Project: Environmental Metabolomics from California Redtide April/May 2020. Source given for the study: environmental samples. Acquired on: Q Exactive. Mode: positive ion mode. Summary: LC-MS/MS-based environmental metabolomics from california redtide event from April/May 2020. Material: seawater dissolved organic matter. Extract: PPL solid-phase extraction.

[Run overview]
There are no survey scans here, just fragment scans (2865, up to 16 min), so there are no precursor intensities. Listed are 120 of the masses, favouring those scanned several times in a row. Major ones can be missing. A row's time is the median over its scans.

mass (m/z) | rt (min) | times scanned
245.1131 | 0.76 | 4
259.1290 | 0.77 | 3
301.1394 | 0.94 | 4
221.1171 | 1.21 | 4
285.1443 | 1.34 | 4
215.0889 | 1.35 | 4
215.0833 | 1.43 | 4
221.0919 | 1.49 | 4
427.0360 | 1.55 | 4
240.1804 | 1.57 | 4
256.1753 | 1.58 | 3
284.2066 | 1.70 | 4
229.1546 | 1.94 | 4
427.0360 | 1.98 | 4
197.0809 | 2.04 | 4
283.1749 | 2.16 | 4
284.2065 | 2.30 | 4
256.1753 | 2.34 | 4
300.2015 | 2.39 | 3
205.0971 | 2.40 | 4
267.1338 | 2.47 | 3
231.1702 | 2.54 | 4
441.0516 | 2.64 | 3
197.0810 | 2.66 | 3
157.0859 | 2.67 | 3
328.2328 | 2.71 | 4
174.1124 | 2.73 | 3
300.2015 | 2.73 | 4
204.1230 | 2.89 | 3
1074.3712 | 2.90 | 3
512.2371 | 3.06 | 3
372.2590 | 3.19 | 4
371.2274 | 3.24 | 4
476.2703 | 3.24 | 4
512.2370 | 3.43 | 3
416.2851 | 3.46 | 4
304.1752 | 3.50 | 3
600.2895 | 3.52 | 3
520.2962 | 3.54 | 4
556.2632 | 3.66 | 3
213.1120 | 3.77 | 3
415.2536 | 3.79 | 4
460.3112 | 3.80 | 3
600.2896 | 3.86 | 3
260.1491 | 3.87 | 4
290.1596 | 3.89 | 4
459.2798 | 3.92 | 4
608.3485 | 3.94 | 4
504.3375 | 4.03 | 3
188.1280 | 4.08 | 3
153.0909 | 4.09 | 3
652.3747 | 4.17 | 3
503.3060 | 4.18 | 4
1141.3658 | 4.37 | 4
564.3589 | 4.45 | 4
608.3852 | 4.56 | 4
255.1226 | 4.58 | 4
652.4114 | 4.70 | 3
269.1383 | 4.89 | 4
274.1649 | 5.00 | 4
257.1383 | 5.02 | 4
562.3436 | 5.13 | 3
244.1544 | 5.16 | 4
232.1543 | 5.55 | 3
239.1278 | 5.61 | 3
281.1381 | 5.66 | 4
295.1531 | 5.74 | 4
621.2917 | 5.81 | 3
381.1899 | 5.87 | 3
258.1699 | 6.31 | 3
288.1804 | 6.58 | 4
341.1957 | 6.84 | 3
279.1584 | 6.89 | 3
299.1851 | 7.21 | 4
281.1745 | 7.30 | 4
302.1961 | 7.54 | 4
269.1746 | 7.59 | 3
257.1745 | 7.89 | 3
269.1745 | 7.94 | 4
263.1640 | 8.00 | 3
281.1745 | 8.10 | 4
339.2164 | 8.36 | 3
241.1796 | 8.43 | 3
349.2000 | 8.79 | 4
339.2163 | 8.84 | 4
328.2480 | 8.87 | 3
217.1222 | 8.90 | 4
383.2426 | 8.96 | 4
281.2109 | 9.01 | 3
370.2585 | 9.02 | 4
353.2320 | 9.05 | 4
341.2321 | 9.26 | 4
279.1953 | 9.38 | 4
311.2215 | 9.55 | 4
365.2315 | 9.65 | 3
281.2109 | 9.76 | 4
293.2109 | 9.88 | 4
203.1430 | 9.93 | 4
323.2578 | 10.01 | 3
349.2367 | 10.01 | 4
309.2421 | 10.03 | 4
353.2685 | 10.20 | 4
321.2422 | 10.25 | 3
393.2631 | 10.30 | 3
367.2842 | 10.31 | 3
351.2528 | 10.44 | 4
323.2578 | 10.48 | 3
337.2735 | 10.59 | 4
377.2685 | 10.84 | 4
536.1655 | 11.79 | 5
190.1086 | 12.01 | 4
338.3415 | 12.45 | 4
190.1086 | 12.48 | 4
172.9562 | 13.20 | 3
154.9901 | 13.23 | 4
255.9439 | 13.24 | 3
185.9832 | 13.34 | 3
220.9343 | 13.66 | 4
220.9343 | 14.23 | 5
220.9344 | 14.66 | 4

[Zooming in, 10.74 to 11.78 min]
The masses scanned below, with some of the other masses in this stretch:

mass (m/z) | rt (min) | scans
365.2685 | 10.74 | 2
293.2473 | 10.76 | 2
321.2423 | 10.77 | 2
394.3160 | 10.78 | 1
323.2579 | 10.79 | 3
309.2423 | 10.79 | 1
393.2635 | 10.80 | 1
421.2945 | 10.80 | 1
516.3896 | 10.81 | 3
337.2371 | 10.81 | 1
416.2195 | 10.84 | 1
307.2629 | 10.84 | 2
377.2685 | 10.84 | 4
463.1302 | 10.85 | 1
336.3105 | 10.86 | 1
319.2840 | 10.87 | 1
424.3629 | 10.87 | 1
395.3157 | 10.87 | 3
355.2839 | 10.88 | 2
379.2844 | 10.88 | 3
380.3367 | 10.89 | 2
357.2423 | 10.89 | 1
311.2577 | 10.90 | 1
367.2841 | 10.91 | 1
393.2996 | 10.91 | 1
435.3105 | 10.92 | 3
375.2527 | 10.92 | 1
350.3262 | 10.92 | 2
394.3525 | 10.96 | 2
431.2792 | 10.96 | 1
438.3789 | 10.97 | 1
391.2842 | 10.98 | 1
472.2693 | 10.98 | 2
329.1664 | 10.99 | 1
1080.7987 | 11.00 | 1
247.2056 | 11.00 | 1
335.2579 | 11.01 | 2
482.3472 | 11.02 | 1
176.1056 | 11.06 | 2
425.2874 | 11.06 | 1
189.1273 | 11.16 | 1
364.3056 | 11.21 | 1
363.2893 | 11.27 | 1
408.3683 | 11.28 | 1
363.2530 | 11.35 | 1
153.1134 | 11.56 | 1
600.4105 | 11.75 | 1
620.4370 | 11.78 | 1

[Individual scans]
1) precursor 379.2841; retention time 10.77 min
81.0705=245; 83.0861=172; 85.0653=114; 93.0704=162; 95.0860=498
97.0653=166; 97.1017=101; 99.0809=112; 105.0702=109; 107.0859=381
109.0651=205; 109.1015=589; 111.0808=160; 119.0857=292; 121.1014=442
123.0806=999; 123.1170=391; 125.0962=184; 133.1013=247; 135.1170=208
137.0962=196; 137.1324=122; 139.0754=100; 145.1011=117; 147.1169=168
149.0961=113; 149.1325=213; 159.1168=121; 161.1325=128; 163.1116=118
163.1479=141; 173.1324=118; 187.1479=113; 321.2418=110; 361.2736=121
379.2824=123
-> Composition C23H39O4+; not identified further.
Fragment ions: m/z 379.2824 precursor; m/z 187.1479 C14H19+; m/z 173.1324 C13H17+; m/z 163.1479 C12H19+; m/z 163.1116 C11H15O+; m/z 161.1325 C12H17+; m/z 159.1168 C12H15+; m/z 149.1325 C11H17+; m/z 145.1011 C11H13+; m/z 139.0754 C8H11O2+; m/z 137.1324 C10H17+; m/z 125.0962 C8H13O+; m/z 119.0857 C9H11+; m/z 111.0808 C7H11O+; m/z 109.1015 C8H13+; m/z 109.0651 C7H9O+; m/z 107.0859 C8H11+; m/z 105.0702 C8H9+; m/z 99.0809 C6H11O+; m/z 97.1017 C7H13+; m/z 97.0653 C6H9O+; m/z 95.0860 C7H11+; m/z 93.0704 C7H9+; m/z 85.0653 C5H9O+; m/z 83.0861 C6H11+; m/z 81.0705 C6H9+

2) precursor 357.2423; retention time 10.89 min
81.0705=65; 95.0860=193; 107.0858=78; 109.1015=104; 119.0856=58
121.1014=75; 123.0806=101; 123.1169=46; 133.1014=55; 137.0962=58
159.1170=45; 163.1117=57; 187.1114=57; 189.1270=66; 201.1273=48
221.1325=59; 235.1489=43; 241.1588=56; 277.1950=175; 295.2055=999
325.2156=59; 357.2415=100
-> Composition C23H33O3+; not identified further.

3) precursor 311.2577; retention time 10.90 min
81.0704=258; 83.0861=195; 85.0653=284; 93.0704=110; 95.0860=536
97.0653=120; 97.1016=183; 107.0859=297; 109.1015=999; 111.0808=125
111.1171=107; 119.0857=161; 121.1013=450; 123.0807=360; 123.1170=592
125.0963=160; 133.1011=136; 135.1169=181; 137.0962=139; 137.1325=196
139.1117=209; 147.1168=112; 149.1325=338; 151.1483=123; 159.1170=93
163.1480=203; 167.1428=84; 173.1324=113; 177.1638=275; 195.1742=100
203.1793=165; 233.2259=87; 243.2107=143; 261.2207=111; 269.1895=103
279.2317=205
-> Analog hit: FA 18:2;O | [M+H]+ | delta +14.0157 | +CH2. Likely C19H34O3, observed as [M+H]+. Likely change: one more CH2 (methylated form or homolog). The link is tentative.
Fragment ions: m/z 243.2107 C18H27+; m/z 177.1638 C13H21+; m/z 167.1428 C11H19O+; m/z 163.1480 C12H19+; m/z 159.1170 C12H15+; m/z 151.1483 C11H19+; m/z 149.1325 C11H17+; m/z 139.1117 C9H15O+; m/z 137.1325 C10H17+; m/z 125.0963 C8H13O+; m/z 119.0857 C9H11+; m/z 111.1171 C8H15+; m/z 111.0808 C7H11O+; m/z 109.1015 C8H13+; m/z 107.0859 C8H11+; m/z 97.1016 C7H13+; m/z 97.0653 C6H9O+; m/z 95.0860 C7H11+; m/z 93.0704 C7H9+; m/z 85.0653 C5H9O+; m/z 83.0861 C6H11+; m/z 81.0704 C6H9+

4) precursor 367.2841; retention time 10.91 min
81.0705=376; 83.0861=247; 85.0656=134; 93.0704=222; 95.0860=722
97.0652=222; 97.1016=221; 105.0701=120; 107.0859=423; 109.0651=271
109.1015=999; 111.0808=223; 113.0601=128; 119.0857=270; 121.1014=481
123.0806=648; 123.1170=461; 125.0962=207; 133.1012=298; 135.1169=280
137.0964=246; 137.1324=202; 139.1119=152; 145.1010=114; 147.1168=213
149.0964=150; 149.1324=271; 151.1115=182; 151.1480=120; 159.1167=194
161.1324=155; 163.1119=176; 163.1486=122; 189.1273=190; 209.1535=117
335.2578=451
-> Composition C22H39O4+; not identified further.
Fragment ions: m/z 209.1535 C13H21O2+; m/z 189.1273 C13H17O+; m/z 163.1486 C12H19+; m/z 163.1119 C11H15O+; m/z 161.1324 C12H17+; m/z 159.1167 C12H15+; m/z 151.1480 C11H19+; m/z 151.1115 C10H15O+; m/z 149.1324 C11H17+; m/z 145.1010 C11H13+; m/z 139.1119 C9H15O+; m/z 137.1324 C10H17+; m/z 125.0962 C8H13O+; m/z 119.0857 C9H11+; m/z 113.0601 C6H9O2+; m/z 111.0808 C7H11O+; m/z 109.1015 C8H13+; m/z 109.0651 C7H9O+; m/z 107.0859 C8H11+; m/z 105.0701 C8H9+; m/z 97.1016 C7H13+; m/z 97.0652 C6H9O+; m/z 95.0860 C7H11+; m/z 93.0704 C7H9+; m/z 85.0656 C5H9O+; m/z 83.0861 C6H11+; m/z 81.0705 C6H9+

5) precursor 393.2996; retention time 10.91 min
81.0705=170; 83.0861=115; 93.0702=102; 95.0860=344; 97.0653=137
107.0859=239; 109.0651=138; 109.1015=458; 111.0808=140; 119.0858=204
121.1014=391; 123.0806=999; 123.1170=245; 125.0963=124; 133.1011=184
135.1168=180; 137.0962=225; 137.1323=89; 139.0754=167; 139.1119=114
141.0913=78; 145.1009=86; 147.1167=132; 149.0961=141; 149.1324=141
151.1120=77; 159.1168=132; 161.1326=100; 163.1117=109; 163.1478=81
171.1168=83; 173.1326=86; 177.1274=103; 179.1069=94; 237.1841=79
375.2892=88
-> Composition C24H41O4+; not identified further.
Fragment ions: m/z 179.1069 C11H15O2+; m/z 177.1274 C12H17O+; m/z 173.1326 C13H17+; m/z 171.1168 C13H15+; m/z 163.1478 C12H19+; m/z 163.1117 C11H15O+; m/z 161.1326 C12H17+; m/z 159.1168 C12H15+; m/z 151.1120 C10H15O+; m/z 149.1324 C11H17+; m/z 145.1009 C11H13+; m/z 141.0913 C8H13O2+; m/z 139.1119 C9H15O+; m/z 139.0754 C8H11O2+; m/z 137.1323 C10H17+; m/z 125.0963 C8H13O+; m/z 119.0858 C9H11+; m/z 111.0808 C7H11O+; m/z 109.1015 C8H13+; m/z 109.0651 C7H9O+; m/z 107.0859 C8H11+; m/z 97.0653 C6H9O+; m/z 95.0860 C7H11+; m/z 93.0702 C7H9+; m/z 83.0861 C6H11+; m/z 81.0705 C6H9+

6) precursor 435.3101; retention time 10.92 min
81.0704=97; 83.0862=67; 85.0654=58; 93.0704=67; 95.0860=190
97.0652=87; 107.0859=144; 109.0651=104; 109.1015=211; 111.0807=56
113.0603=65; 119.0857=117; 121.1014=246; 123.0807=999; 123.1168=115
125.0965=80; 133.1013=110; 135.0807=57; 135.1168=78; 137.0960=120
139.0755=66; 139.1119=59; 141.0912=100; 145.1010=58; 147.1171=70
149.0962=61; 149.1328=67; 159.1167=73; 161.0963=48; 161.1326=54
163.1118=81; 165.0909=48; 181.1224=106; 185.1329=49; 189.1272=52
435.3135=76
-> Ion formula probably C26H43O5+.
Fragment ions: m/z 435.3135 precursor; m/z 189.1272 C13H17O+; m/z 185.1329 C14H17+; m/z 181.1224 C11H17O2+; m/z 165.0909 C10H13O2+; m/z 163.1118 C11H15O+; m/z 161.1326 C12H17+; m/z 161.0963 C11H13O+; m/z 159.1167 C12H15+; m/z 149.1328 C11H17+; m/z 145.1010 C11H13+; m/z 141.0912 C8H13O2+; m/z 139.1119 C9H15O+; m/z 139.0755 C8H11O2+; m/z 125.0965 C8H13O+; m/z 119.0857 C9H11+; m/z 113.0603 C6H9O2+; m/z 111.0807 C7H11O+; m/z 109.1015 C8H13+; m/z 109.0651 C7H9O+; m/z 107.0859 C8H11+; m/z 97.0652 C6H9O+; m/z 95.0860 C7H11+; m/z 93.0704 C7H9+; m/z 85.0654 C5H9O+; m/z 83.0862 C6H11+; m/z 81.0704 C6H9+

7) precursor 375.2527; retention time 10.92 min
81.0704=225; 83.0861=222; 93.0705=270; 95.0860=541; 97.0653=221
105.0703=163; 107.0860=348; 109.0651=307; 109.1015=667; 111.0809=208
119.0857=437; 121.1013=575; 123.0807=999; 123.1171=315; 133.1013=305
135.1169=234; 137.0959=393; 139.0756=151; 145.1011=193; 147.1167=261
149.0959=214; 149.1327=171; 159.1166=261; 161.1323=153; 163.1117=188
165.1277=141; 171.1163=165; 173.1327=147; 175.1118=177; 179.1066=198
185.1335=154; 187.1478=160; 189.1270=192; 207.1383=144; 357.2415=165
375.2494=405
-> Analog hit: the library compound | CC(C(=O)O)C1CCC2(C)C3C(=O)C=C4C(CCC(=O)C4(C)C)C3(C)CCC12C | [M+H]+ | delta -26.0157 | -C2H2. Ion C23H35O4+, neutral C23H34O4. The scaffold is a hypothesis.
Fragment ions: m/z 179.1066 C11H15O2+; m/z 175.1118 C12H15O+; m/z 173.1327 C13H17+; m/z 165.1277 C11H17O+; m/z 163.1117 C11H15O+; m/z 161.1323 C12H17+; m/z 159.1166 C12H15+; m/z 149.1327 C11H17+; m/z 145.1011 C11H13+; m/z 119.0857 C9H11+; m/z 111.0809 C7H11O+; m/z 109.1015 C8H13+; m/z 109.0651 C7H9O+; m/z 107.0860 C8H11+; m/z 105.0703 C8H9+; m/z 97.0653 C6H9O+; m/z 95.0860 C7H11+; m/z 93.0705 C7H9+; m/z 83.0861 C6H11+; m/z 81.0704 C6H9+

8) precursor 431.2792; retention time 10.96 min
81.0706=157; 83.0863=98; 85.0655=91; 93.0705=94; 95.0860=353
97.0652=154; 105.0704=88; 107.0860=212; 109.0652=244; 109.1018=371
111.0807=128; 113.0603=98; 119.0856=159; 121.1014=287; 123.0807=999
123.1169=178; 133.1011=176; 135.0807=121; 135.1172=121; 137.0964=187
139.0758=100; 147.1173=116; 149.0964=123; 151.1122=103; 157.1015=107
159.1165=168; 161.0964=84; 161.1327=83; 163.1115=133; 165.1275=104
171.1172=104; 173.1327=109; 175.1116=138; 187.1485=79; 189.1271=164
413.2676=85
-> Composition C26H39O5+; not identified further.
Fragment ions: m/z 189.1271 C13H17O+; m/z 187.1485 C14H19+; m/z 175.1116 C12H15O+; m/z 173.1327 C13H17+; m/z 171.1172 C13H15+; m/z 165.1275 C11H17O+; m/z 163.1115 C11H15O+; m/z 161.1327 C12H17+; m/z 161.0964 C11H13O+; m/z 159.1165 C12H15+; m/z 157.1015 C12H13+; m/z 151.1122 C10H15O+; m/z 139.0758 C8H11O2+; m/z 119.0856 C9H11+; m/z 113.0603 C6H9O2+; m/z 111.0807 C7H11O+; m/z 109.1018 C8H13+; m/z 109.0652 C7H9O+; m/z 107.0860 C8H11+; m/z 105.0704 C8H9+; m/z 97.0652 C6H9O+; m/z 95.0860 C7H11+; m/z 93.0705 C7H9+; m/z 85.0655 C5H9O+; m/z 83.0863 C6H11+; m/z 81.0706 C6H9+

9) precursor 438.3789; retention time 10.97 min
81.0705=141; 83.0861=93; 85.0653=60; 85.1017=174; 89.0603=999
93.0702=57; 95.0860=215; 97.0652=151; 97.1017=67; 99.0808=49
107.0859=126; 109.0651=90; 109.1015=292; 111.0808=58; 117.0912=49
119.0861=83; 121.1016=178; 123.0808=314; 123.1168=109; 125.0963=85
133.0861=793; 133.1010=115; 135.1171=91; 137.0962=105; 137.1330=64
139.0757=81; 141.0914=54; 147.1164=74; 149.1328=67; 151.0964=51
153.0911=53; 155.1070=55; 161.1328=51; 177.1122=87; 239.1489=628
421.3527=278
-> Ion formula probably C23H52NO6+. Likely class: Organooxygen compounds.
Fragment ions: m/z 421.3527 C23H49O6+; m/z 239.1489 C10H23O6+; m/z 161.1328 C12H17+; m/z 155.1070 C9H15O2+; m/z 153.0911 C9H13O2+; m/z 151.0964 C6H15O4+; m/z 149.1328 C11H17+; m/z 141.0914 C8H13O2+; m/z 139.0757 C8H11O2+; m/z 137.1330 C10H17+; m/z 125.0963 C8H13O+; m/z 119.0861 C9H11+; m/z 117.0912 C6H13O2+; m/z 111.0808 C7H11O+; m/z 109.1015 C8H13+; m/z 109.0651 C7H9O+; m/z 107.0859 C8H11+; m/z 99.0808 C6H11O+; m/z 97.1017 C7H13+; m/z 97.0652 C6H9O+; m/z 95.0860 C7H11+; m/z 93.0702 C7H9+; m/z 85.1017 C6H13+; m/z 85.0653 C5H9O+; m/z 83.0861 C6H11+; m/z 81.0705 C6H9+
Chance of each structure for C23H48O6 [M+NH4]+: 2-[2-[2-[2-(2-tridecoxyethoxy)ethoxy]ethoxy]ethoxy]ethanol, CCCCCCCCCCCCCOCCOCCOCCOCCOCCO (0.32); other (0.68)

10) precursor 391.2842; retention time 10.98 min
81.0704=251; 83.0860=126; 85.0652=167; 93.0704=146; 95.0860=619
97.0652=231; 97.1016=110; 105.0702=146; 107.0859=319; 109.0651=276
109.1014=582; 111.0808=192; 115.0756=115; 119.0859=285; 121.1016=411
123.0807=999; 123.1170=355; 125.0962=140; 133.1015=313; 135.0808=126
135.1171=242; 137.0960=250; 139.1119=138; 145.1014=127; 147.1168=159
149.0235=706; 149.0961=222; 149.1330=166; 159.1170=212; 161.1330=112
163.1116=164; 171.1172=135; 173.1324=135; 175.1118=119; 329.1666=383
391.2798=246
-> Ion C24H39O4+, likely [M+H]+ of C24H38O4; structure open.
Fragment ions: m/z 175.1118 C12H15O+; m/z 173.1324 C13H17+; m/z 171.1172 C13H15+; m/z 163.1116 C11H15O+; m/z 161.1330 C12H17+; m/z 159.1170 C12H15+; m/z 149.1330 C11H17+; m/z 149.0235 C8H5O3+; m/z 145.1014 C11H13+; m/z 139.1119 C9H15O+; m/z 125.0962 C8H13O+; m/z 119.0859 C9H11+; m/z 115.0756 C6H11O2+; m/z 111.0808 C7H11O+; m/z 109.1014 C8H13+; m/z 109.0651 C7H9O+; m/z 107.0859 C8H11+; m/z 105.0702 C8H9+; m/z 97.1016 C7H13+; m/z 97.0652 C6H9O+; m/z 95.0860 C7H11+; m/z 93.0704 C7H9+; m/z 85.0652 C5H9O+; m/z 83.0860 C6H11+; m/z 81.0704 C6H9+

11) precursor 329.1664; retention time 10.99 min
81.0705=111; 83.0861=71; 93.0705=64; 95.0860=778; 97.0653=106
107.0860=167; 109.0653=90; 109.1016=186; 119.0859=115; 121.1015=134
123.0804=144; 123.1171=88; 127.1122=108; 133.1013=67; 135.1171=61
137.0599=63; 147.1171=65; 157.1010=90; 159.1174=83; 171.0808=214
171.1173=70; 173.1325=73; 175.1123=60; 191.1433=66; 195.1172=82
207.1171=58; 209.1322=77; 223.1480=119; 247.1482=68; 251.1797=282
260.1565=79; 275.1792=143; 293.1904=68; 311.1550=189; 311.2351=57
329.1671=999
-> Fragments with one fitting formula: 173.1325 C13H17+, 171.1173 C13H15+, 159.1174 C12H15+, 127.1122 C8H15O+, 119.0859 C9H11+, 109.1016 C8H13+, 109.0653 C7H9O+, 107.0860 C8H11+, 97.0653 C6H9O+, 95.0860 C7H11+, 93.0705 C7H9+, 83.0861 C6H11+, 81.0705 C6H9+. Formula candidates: C21H26ClO+ 0.41; C20H26O2P+ 0.20. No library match.

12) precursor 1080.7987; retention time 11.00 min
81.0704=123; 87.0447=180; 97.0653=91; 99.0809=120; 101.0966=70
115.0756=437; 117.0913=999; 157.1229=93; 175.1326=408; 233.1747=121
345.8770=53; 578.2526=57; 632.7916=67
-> [M+NH4]+ of C54H110O19; best candidate, uncertain: CC(O)COC(C)COC(C)COC(C)COC(C)COC(C)COC(C)COC(C)COC(C)COC(C)COC(C)COC(C)COC(C)COC(C)COC(C)COC(C)COC(C)COC(C)CO. Likely class: Organooxygen compounds.
Fragment ions: m/z 233.1747 C12H25O4+; m/z 175.1326 C9H19O3+; m/z 157.1229 C9H17O2+; m/z 117.0913 C6H13O2+; m/z 115.0756 C6H11O2+; m/z 101.0966 C6H13O+; m/z 99.0809 C6H11O+; m/z 97.0653 C6H9O+; m/z 87.0447 C4H7O2+; m/z 81.0704 C6H9+
Chance of each structure for C54H110O19 [M+NH4]+: CC(O)COC(C)COC(C)COC(C)COC(C)COC(C)COC(C)COC(C)COC(C)COC(C)COC(C)COC(C)COC(C)COC(C)COC(C)COC(C)COC(C)COC(C)CO (0.64); other (0.36)

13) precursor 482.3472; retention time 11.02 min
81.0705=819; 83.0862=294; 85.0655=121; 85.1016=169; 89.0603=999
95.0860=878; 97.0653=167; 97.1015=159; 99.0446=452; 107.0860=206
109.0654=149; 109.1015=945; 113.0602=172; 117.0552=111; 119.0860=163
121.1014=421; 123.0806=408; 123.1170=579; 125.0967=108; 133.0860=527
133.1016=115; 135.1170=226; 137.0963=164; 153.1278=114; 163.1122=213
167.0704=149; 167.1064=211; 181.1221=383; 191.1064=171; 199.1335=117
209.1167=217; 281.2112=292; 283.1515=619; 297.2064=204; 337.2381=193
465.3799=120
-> Ion formula probably C27H48NO6+.
Fragment ions: m/z 337.2381 C20H33O4+; m/z 297.2064 C17H29O4+; m/z 281.2112 C17H29O3+; m/z 199.1335 C11H19O3+; m/z 191.1064 C12H15O2+; m/z 181.1221 C11H17O2+; m/z 167.1064 C10H15O2+; m/z 167.0704 C9H11O3+; m/z 163.1122 C11H15O+; m/z 153.1278 C10H17O+; m/z 125.0967 C8H13O+; m/z 119.0860 C9H11+; m/z 117.0552 C5H9O3+; m/z 113.0602 C6H9O2+; m/z 109.1015 C8H13+; m/z 109.0654 C7H9O+; m/z 107.0860 C8H11+; m/z 99.0446 C5H7O2+; m/z 97.1015 C7H13+; m/z 97.0653 C6H9O+; m/z 95.0860 C7H11+; m/z 85.1016 C6H13+; m/z 85.0655 C5H9O+; m/z 83.0862 C6H11+; m/z 81.0705 C6H9+

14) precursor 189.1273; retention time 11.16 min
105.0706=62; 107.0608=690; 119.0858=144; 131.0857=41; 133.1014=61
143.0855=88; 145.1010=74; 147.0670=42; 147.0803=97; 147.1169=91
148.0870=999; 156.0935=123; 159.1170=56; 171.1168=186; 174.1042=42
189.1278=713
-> Composition C13H17O+; not identified further.

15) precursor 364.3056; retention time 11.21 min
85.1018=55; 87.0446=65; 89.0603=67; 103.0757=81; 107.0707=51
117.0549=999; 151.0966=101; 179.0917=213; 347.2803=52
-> Tentatively methyl 2-[2-(2-dodecoxyethoxy)ethoxy]acetate, CCCCCCCCCCCCOCCOCCOCC(=O)OC or a related isomer (C19H38O5, [M+NH4]+).
Fragment ions: m/z 347.2803 C19H39O5+; m/z 179.0917 C7H15O5+; m/z 151.0966 C6H15O4+; m/z 117.0549 C5H9O3+; m/z 107.0707 C4H11O3+; m/z 103.0757 C5H11O2+; m/z 87.0446 C4H7O2+; m/z 85.1018 C6H13+

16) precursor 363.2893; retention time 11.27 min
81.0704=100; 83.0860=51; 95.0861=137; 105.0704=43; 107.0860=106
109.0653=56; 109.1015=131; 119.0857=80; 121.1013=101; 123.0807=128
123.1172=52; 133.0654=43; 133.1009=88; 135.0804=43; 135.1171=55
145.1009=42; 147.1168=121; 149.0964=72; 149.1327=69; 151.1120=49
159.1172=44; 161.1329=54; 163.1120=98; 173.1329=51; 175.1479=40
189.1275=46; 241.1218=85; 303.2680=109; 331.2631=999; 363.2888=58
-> Ion C23H39O3+, likely [M+H]+ of C23H38O3; structure open.

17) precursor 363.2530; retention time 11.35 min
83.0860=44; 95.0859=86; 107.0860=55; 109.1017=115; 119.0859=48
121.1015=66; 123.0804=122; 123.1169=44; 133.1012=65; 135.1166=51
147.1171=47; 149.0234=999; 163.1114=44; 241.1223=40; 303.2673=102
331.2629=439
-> Ion C22H35O4+, likely [M+H]+ of C22H34O4; structure open.
Fragment ions: m/z 163.1114 C11H15O+; m/z 149.0234 C8H5O3+; m/z 119.0859 C9H11+; m/z 109.1017 C8H13+; m/z 107.0860 C8H11+; m/z 95.0859 C7H11+; m/z 83.0860 C6H11+
Chance of each structure for C22H34O4 [M+H]+: bis(2,4-dimethylpentan-3-yl) benzene-1,2-dicarboxylate, CC(C)C(OC(=O)c1ccccc1C(=O)OC(C(C)C)C(C)C)C(C)C (0.12); Diheptyl phthalate, CCCCCCCOC(=O)c1ccccc1C(=O)OCCCCCCC (0.08); Diisoheptyl phthalate, CC(C)CCCCOC(=O)c1ccccc1C(=O)OCCCCC(C)C (0.07); bis(2-ethylpentyl) benzene-1,2-dicarboxylate, CCCC(CC)COC(=O)c1ccccc1C(=O)OCC(CC)CCC (0.03); other (0.70)

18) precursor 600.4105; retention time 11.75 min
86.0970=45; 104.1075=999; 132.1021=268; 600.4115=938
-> Fragments with one fitting formula: 132.1021 C6H14NO2+, 104.1075 C5H14NO+. Possible markers: 104.1075 (choline). Formula candidates: C32H58NO9+ 0.75. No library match.

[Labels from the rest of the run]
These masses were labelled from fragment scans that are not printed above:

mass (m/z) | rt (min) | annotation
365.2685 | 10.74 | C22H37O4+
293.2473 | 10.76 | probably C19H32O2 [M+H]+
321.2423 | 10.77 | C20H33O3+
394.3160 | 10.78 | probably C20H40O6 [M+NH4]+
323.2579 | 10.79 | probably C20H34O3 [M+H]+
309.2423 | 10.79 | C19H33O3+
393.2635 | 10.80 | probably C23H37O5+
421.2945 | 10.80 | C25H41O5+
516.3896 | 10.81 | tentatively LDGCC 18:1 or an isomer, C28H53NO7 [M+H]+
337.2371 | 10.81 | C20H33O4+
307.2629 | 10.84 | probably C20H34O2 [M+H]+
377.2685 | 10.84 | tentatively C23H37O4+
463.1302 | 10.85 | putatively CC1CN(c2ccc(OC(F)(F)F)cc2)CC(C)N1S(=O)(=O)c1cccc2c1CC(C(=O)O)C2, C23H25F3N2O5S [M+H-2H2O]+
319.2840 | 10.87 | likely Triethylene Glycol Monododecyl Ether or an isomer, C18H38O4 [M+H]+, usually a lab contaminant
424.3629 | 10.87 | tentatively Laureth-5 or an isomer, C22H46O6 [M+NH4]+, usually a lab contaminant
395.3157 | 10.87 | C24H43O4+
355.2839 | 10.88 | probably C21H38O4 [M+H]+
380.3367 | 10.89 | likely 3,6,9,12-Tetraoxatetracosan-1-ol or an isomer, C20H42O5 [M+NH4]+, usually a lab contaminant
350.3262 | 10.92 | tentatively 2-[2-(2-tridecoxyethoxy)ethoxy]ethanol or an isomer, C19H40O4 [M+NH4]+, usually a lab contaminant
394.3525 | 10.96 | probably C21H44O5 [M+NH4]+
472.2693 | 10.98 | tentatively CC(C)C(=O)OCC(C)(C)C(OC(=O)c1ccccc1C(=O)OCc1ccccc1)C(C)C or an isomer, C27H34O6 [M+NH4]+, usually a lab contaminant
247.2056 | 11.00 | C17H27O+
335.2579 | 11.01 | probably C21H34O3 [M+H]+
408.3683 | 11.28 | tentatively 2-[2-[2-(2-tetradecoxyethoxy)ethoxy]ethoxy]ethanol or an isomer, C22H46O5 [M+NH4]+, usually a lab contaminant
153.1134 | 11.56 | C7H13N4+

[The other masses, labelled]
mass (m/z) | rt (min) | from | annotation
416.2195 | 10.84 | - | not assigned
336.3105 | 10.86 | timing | probably [M+NH4]+ of the molecule that gives 319.2840 (likely Triethylene Glycol Monododecyl Ether or an isomer), usually a lab contaminant
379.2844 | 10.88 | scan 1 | C23H39O4+
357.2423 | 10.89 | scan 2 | probably C23H33O3+
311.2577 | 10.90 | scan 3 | probably C19H34O3 [M+H]+
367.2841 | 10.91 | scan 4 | C22H39O4+
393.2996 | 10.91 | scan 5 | C24H41O4+
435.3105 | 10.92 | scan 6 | tentatively C26H43O5+
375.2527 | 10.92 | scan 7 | probably C23H34O4 [M+H]+
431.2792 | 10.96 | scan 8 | C26H39O5+
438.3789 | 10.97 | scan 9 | tentatively C23H52NO6+
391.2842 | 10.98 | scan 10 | probably C24H38O4 [M+H]+
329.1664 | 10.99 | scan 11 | not assigned
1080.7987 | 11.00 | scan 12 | tentatively CC(O)COC(C)COC(C)COC(C)COC(C)COC(C)COC(C)COC(C)COC(C)COC(C)COC(C)COC(C)COC(C)COC(C)COC(C)COC(C)COC(C)COC(C)CO, C54H110O19 [M+NH4]+, usually a lab contaminant
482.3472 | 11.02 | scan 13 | tentatively C27H48NO6+
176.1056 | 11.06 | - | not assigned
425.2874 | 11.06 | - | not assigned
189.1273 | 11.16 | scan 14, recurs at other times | probably C13H17O+ (perhaps background, or a peak's tail)
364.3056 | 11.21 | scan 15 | tentatively methyl 2-[2-(2-dodecoxyethoxy)ethoxy]acetate or an isomer, C19H38O5 [M+NH4]+, usually a lab contaminant
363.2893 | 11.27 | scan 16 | probably C23H38O3 [M+H]+
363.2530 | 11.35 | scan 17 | probably C22H34O4 [M+H]+
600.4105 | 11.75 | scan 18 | not assigned
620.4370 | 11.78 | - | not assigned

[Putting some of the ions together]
- At 10.87 min, 2 masses probably come from one molecule, likely Triethylene Glycol Monododecyl Ether or an isomer (C18H38O4), usually a lab contaminant: 319.2840 [M+H]+ and 336.3105 [M+NH4]+.